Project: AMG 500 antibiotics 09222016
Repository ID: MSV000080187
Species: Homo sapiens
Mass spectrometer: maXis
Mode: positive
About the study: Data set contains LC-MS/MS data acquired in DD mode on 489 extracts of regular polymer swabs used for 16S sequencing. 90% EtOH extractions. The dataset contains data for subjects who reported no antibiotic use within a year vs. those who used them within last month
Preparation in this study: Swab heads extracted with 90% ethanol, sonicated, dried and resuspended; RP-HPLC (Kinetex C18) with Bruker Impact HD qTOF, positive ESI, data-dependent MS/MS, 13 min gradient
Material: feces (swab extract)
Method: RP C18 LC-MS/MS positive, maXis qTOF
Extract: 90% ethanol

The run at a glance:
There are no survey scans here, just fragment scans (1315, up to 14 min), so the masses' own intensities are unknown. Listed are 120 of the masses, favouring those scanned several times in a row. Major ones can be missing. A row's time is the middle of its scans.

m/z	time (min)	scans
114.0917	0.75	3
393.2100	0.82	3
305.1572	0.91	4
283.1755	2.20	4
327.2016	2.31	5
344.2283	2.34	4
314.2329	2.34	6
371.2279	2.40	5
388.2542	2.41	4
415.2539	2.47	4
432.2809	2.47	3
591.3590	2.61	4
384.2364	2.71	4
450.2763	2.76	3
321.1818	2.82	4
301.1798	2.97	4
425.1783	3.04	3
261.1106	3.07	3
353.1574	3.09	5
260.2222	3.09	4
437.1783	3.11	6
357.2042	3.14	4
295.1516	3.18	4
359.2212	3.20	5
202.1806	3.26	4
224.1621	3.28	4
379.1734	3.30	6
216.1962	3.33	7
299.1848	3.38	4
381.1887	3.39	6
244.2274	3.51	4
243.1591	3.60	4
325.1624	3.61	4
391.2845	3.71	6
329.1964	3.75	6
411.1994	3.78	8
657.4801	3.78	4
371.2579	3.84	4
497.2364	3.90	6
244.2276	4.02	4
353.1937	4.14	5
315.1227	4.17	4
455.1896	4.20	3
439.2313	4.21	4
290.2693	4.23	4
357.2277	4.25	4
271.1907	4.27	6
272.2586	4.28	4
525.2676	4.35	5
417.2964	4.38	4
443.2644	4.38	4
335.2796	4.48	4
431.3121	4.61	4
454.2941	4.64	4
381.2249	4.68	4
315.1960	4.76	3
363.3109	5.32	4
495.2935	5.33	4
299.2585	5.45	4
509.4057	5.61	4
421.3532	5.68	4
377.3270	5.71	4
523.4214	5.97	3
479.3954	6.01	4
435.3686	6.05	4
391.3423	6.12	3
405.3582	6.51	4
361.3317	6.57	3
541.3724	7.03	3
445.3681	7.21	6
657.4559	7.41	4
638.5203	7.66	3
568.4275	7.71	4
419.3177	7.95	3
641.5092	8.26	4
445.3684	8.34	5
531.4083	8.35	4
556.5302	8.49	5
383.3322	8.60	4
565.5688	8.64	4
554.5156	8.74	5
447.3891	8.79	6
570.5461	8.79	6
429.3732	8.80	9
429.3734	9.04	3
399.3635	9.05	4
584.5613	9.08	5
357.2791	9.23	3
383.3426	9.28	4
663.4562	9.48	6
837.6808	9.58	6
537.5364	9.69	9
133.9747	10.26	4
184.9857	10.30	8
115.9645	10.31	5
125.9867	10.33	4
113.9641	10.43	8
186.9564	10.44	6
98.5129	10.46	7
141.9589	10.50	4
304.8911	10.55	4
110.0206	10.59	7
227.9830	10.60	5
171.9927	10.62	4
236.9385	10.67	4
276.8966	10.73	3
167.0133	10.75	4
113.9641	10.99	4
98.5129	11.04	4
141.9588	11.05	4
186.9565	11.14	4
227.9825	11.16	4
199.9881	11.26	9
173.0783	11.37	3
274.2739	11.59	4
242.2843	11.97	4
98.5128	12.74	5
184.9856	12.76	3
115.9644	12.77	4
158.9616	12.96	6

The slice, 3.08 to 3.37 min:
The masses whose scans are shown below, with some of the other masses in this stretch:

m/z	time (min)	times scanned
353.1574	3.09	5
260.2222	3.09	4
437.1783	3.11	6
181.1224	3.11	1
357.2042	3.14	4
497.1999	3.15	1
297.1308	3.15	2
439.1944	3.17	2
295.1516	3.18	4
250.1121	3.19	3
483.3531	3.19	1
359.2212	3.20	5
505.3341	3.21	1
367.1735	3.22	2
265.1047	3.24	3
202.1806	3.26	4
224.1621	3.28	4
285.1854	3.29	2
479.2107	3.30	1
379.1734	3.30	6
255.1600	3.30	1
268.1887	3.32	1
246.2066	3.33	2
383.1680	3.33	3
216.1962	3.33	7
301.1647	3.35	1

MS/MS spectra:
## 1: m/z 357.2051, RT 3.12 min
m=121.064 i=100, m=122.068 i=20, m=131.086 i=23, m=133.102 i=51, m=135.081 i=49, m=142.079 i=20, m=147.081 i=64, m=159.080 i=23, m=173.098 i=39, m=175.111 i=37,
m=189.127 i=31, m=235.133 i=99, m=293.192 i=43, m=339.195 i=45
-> Mass differences fit H2O to 339.195. Peaks explained: 235.133 C14H19O3+, 121.064 C8H9O+. Likely formula C22H28O4 ([M+H]+, ion C22H29O4+). Class: Steroids and steroid derivatives.
Structure candidates for C22H28O4 [M+H]+, most likely first: CC1CC2C3CCC4=CC(=O)C=CC4(C)C3C(O)CC2(C)C1C(=O)C=O 6% | CC1CC2C3CCC4=CC(=O)C=CC4(C)C3CCC2(C)C1C(=O)C(=O)O 4% | other 90%

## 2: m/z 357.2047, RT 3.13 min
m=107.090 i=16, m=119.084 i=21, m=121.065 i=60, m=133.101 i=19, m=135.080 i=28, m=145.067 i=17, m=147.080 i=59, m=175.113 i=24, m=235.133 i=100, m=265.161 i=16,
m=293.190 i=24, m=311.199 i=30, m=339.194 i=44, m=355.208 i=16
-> Mass differences fit H2O to 339.194, CH2O2 to 311.199, CH2O2 + H2O to 293.190. Fragment formulas: 339.194 C22H27O3+, 311.199 C21H27O2+, 235.133 C14H19O3+, 147.080 C10H11O+, 135.080 C9H11O+, 121.065 C8H9O+. Likely formula C22H28O4 ([M+H]+, ion C22H29O4+).
Structure candidates for C22H28O4 [M+H]+, most likely first: vamorolone, CC1CC2C3CCC4=CC(=O)C=CC4(C)C3=CCC2(C)C1(O)C(=O)CO 34% | CC1CC2C(C(O)CC3(C)C(=C(O)C=O)CCC23)C2(C)C=CC(=O)C=C12 4% | CC1CC2C3CCC4=CC(=O)C=CC4(C)C34OC4CC2(C)C1C(=O)CO 4% | other 58%

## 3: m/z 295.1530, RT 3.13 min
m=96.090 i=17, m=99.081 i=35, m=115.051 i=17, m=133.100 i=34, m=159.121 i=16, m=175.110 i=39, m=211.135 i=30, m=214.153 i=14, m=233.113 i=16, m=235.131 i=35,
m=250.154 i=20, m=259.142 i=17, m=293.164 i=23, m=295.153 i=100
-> Mass differences fit C2H4O2 to 235.131, C6H10O5 to 133.100. Fragments with one fitting formula: 99.081 C6H11O+. No formula scored well. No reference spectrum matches.

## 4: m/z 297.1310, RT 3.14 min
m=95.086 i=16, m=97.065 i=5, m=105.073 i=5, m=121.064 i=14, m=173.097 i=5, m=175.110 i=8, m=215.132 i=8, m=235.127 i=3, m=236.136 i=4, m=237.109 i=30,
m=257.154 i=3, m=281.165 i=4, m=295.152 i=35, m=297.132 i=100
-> Assigned product ions: 237.109 C11H18NaO4+, 121.064 C8H9O+, 95.086 C7H11+. Ion formula probably C13H22NaO6+.

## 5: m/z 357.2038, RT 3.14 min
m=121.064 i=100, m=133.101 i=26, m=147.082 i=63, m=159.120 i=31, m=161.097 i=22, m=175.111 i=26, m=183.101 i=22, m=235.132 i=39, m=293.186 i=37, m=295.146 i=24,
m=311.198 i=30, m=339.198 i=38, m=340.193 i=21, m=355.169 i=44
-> Mass differences fit CH2O2 to 311.198. Likely formula C22H28O4 ([M+H]+, ion C22H29O4+). This scan alone may not settle the call.
Structure candidates for C22H28O4 [M+H]+, most likely first: CC(C(=O)O)C1CCC2C3CCC4=CC(=O)C=CC4(C)C3C(=O)CC12C 7% | CC1CC2C3CCC4=CC(=O)C=CC4(C)C3CCC2(C)C1C(=O)C(=O)O 4% | CC(C(=O)O)C1CCC2C3CCC4=CC(=O)C=CC4(C)C3CC(=O)C12C (in silico) 4% | CC1CC2C3CCC4=CC(=O)C=CC4(C)C34OC4CC2(C)C1C(=O)CO 3% | other 82%

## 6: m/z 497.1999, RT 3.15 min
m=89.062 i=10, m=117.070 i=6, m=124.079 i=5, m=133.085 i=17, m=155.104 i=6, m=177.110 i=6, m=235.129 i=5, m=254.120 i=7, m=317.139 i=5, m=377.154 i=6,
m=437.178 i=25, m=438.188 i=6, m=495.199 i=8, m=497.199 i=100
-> Mass differences fit C2H4O2 to 437.178, C6H12O6 to 317.139. Fragment formulas: 235.129 C12H20NaO3+, 155.104 C7H16NaO2+, 133.085 C6H13O3+, 117.070 C9H9+. Ion formula probably C22H34NaO11+.

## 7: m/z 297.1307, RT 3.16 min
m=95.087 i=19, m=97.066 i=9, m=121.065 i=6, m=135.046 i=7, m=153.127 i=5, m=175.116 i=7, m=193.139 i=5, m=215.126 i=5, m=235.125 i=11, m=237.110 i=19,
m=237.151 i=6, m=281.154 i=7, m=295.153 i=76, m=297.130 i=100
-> Mass differences fit C2H4O2 to 237.110. Fragment formulas: 237.110 C11H18NaO4+, 121.065 C8H9O+, 97.066 C6H9O+, 95.087 C7H11+. Ion formula probably C13H22NaO6+.

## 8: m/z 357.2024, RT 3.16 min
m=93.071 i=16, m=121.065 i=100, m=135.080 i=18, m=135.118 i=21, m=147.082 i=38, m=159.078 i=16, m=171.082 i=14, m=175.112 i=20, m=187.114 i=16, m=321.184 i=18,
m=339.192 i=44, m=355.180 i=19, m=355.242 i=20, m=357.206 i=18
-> Mass differences fit H2O to 339.192. Ion formula probably C20H30NaO4+. This ion alone may not settle the call.

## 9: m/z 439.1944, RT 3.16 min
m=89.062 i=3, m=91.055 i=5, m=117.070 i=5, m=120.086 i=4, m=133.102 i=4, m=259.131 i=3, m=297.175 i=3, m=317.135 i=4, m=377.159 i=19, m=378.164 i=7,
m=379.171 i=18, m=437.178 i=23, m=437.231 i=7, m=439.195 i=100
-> Mass differences fit C6H12O6 to 259.131. Assigned product ions: 379.171 C18H28NaO7+, 317.135 C16H22NaO5+, 259.131 C14H20NaO3+, 133.102 C10H13+, 117.070 C9H9+, 91.055 C7H7+. Likely formula C20H32O9 ([M+Na]+, ion C20H32NaO9+).

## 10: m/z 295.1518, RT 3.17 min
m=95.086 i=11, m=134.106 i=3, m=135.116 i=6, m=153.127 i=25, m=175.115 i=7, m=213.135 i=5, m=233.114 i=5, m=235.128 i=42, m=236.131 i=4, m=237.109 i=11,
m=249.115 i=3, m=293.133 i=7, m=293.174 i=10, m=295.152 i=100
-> Ion formula probably C14H24NaO5+. This scan alone may not settle the call.

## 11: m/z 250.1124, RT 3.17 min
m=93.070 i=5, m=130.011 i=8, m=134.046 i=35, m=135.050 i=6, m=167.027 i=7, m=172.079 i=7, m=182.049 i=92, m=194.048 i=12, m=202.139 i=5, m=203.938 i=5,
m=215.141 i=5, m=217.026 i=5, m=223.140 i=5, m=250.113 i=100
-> Mass differences fit C5H8 to 182.049. Ion formula probably C11H16N5S+. This scan alone may not settle the call.
Structure candidates for C11H15N5S [M+H]+, most likely first: N-(3-methylbut-2-enyl)-2-methylsulfanyl-7H-purin-6-amine, CSc1nc(NCC=C(C)C)c2[nH]cnc2n1 26% | other 74%

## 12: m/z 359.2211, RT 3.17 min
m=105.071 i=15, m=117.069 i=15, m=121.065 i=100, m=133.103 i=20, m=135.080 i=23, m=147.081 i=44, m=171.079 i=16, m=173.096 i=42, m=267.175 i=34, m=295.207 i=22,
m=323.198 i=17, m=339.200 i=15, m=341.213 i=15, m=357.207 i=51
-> Mass differences fit CH2O2 + H2O to 295.207. Assigned product ions: 267.175 C19H23O+, 173.096 C12H13O+, 147.081 C10H11O+, 121.065 C8H9O+. Likely formula C22H30O4 ([M+H]+, ion C22H31O4+). Class: Steroids and steroid derivatives.

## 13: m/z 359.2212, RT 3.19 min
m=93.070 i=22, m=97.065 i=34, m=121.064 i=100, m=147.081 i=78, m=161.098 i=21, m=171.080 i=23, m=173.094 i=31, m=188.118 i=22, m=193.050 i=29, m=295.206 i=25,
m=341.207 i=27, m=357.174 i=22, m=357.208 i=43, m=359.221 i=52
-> Assigned product ions: 147.081 C10H11O+, 121.064 C8H9O+, 97.065 C6H9O+. Composition C22H31O4+; not identified further. Class: Steroids and steroid derivatives.

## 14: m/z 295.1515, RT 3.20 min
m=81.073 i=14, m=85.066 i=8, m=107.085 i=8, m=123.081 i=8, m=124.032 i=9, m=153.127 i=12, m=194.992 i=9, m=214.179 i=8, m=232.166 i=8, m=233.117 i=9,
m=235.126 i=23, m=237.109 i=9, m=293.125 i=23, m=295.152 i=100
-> Composition C14H24NaO5+; not identified further. This scan alone may not settle the call.

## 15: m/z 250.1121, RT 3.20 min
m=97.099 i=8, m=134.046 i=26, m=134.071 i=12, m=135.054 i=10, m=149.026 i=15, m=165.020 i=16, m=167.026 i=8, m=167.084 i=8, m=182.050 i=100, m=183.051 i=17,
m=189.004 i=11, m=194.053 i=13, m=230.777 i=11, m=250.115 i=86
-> Mass differences fit C5H8 to 182.050. Fragments with one fitting formula: 134.071 C7H8N3+. Formula candidates: C11H16N5S+, score 0.34. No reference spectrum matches.

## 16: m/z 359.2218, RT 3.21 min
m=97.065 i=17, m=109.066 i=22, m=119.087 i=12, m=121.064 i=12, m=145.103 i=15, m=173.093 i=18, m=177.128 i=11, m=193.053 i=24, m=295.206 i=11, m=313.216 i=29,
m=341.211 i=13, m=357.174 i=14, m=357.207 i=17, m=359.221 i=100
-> Fragments: 341.211 C22H29O3+, 313.216 C21H29O2+, 295.206 C21H27O+, 177.128 C12H17O+, 109.066 C7H9O+, 97.065 C6H9O+. Composition C22H31O4+; not identified further. Class: Steroids and steroid derivatives.

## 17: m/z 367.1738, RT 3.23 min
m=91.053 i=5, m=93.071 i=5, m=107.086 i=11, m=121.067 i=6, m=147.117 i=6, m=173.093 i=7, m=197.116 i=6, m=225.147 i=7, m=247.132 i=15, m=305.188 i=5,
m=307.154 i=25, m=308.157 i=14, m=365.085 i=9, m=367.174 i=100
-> Mass differences fit C2H4O2 to 307.154. Ion formula probably C17H28NaO7+. This scan alone may not settle the call.

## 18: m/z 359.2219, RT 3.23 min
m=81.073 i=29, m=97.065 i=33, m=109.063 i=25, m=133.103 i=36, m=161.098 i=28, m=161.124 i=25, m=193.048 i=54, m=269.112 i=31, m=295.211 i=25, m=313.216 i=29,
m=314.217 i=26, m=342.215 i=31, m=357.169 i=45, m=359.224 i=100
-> Mass differences fit CH2O2 to 313.216. Peaks explained: 313.216 C21H29O2+, 97.065 C6H9O+. Composition C22H31O4+; not identified further. Much of the strong signal is not assigned to this ion.

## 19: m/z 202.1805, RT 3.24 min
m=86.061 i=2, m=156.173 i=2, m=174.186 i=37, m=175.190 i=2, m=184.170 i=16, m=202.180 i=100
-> Assigned ions: 184.170 C11H22NO+, 174.186 C10H24NO+, 86.061 C4H8NO+. Likely formula C11H23NO2 ([M+H]+, ion C11H24NO2+).
Structure candidates for C11H23NO2 [M+H]+, most likely first: CCCCCCCCN(C=O)CCO (in silico) 18% | other 82%

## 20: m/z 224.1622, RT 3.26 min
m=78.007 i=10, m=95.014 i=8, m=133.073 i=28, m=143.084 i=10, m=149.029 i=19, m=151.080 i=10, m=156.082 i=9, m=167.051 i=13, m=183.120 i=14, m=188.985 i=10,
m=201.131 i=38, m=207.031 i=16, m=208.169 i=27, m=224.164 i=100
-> Appears at about the same time as scan 19, and together they fit one molecule, C11H23NO2, as [M+H]+ there and [M+Na]+ here. So this ion is probably C11H23NNaO2+.

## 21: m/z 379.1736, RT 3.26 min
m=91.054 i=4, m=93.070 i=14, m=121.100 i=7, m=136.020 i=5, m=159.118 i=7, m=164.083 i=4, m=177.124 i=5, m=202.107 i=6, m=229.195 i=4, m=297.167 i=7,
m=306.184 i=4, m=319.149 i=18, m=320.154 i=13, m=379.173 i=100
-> Composition C18H28NaO7+; not identified further. This scan alone may not settle the call.

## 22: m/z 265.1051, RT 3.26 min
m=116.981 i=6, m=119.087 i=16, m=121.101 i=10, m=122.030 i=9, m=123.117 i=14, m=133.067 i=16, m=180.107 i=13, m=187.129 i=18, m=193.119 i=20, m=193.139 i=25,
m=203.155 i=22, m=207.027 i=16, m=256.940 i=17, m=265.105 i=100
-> Fragments with one fitting formula: 123.117 C9H15+, 121.101 C9H13+. No formula scored well. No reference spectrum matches.

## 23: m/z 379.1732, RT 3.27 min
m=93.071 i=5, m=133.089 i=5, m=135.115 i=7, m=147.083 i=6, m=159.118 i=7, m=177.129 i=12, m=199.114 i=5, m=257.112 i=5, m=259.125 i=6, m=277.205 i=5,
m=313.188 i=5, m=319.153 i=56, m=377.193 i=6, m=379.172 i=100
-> Mass differences fit C2H4O2 to 319.153. Fragment formulas: 177.129 C12H17O+, 93.071 C7H9+. Ion formula probably C18H28NaO7+.

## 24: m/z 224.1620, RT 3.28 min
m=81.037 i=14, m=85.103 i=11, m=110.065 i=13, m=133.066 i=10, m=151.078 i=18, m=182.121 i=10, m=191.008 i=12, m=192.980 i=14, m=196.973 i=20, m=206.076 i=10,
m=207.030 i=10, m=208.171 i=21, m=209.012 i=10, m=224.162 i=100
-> Comes out with scan 19, and the two masses fit one molecule, C11H23NO2, as [M+H]+ there and [M+Na]+ here. That would make the ion C11H23NNaO2+.

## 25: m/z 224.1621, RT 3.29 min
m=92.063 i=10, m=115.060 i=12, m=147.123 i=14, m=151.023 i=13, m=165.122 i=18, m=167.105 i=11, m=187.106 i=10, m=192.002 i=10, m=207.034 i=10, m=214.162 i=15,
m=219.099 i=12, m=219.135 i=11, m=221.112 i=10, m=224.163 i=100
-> Comes out with scan 19, and the two masses fit one molecule, C11H23NO2, as [M+H]+ there and [M+Na]+ here. That would make the ion C11H23NNaO2+.

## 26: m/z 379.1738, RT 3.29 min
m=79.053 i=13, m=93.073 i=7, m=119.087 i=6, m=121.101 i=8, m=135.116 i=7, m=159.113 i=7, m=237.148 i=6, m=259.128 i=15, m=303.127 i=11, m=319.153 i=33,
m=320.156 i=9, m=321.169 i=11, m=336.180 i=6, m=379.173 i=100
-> Mass differences fit C2H4O2 to 319.153. Composition C18H28NaO7+; not identified further. This scan alone may not settle the call.

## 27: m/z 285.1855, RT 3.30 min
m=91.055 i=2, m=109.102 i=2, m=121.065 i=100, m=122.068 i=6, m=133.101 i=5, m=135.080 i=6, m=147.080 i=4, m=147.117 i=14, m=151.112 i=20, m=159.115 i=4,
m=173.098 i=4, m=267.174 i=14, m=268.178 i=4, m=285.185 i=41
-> Mass differences fit H2O to 267.174. Assigned product ions: 267.174 C19H23O+, 151.112 C10H15O+, 147.117 C11H15+, 121.065 C8H9O+. [M+H]+ of C19H24O2, probably Androsta-1,4-Dien-3,17-Dione, CC12C=CC(=O)C=C1CCC1C2CCC2(C)C(=O)CCC12. Class: Steroids and steroid derivatives.
Structure candidates for C19H24O2 [M+H]+, most likely first: Androsta-1,4-Dien-3,17-Dione, CC12C=CC(=O)C=C1CCC1C2CCC2(C)C(=O)CCC12 76% | CC12CCC3C(CCC4=CC(=O)C=CC43C)C1CC(=O)C2 10% | other 14%

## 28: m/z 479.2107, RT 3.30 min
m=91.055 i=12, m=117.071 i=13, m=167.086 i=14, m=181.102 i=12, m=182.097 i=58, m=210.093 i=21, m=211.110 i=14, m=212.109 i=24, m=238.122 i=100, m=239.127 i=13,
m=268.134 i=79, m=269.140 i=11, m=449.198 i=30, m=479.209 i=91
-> Peaks explained: 449.198 C27H30ClN2O2+, 268.134 C17H18NO2+, 182.097 C13H12N+. Likely formula C28H31ClN2O3 ([M+H]+, ion C28H32ClN2O3+). Class: Benzene and substituted derivatives.

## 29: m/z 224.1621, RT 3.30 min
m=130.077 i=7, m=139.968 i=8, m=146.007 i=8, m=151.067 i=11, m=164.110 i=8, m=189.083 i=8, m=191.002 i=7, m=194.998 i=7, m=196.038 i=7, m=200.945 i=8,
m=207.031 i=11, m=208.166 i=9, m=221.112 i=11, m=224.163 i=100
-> Appears at about the same time as scan 19, and the two masses fit one molecule, C11H23NO2, as [M+H]+ there and [M+Na]+ here. That would make the ion C11H23NNaO2+.

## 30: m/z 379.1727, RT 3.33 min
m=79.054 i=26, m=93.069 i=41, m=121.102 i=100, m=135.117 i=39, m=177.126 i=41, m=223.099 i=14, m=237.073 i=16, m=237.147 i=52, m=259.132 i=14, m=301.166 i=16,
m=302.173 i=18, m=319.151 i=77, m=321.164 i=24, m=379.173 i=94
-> Likely formula C18H28O7 ([M+Na]+, ion C18H28NaO7+). Class: Carboxylic acids and derivatives.

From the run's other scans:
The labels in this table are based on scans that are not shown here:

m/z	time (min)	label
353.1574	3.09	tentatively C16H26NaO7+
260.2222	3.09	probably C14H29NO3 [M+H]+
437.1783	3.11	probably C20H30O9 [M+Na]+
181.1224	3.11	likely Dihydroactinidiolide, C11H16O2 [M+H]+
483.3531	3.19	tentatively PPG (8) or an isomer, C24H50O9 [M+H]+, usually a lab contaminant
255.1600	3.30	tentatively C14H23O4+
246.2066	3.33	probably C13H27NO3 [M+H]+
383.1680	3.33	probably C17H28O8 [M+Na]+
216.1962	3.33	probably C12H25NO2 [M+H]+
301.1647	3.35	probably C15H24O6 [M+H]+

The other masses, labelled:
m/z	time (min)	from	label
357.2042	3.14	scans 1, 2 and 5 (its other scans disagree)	probably C22H28O4 [M+H]+
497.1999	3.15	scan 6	tentatively C22H34NaO11+
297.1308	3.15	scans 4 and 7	tentatively C13H22NaO6+
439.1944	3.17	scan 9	probably C20H32O9 [M+Na]+
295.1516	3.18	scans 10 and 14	tentatively C14H24NaO5+
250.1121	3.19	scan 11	tentatively C11H16N5S+
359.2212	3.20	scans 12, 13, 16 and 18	probably C22H30O4 [M+H]+
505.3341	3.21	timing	probably [M+Na]+ of the molecule that gives 483.3531 (tentatively PPG (8) or an isomer), usually a lab contaminant
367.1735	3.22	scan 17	tentatively C17H28NaO7+
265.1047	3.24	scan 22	no label
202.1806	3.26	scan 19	probably C11H23NO2 [M+H]+
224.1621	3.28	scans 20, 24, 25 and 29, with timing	probably [M+Na]+ of the molecule that gives 202.1806 (C11H23NO2)
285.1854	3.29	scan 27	likely Androsta-1,4-Dien-3,17-Dione, C19H24O2 [M+H]+
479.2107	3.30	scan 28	probably C28H31ClN2O3 [M+H]+
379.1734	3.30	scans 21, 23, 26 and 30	probably C18H28O7 [M+Na]+
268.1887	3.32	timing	probably [M+Na]+ of the molecule that gives 246.2066 (C13H27NO3)

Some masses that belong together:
- At 3.19 min, 2 masses probably come from one molecule, tentatively PPG (8) or an isomer (C24H50O9), usually a lab contaminant: 483.3531 [M+H]+ and 505.3341 [M+Na]+.
- At 3.26 min, 2 masses probably come from one molecule, C11H23NO2: 202.1806 [M+H]+ and 224.1621 [M+Na]+.
- At 3.33 min, 2 masses probably come from one molecule, C13H27NO3: 246.2066 [M+H]+ and 268.1887 [M+Na]+.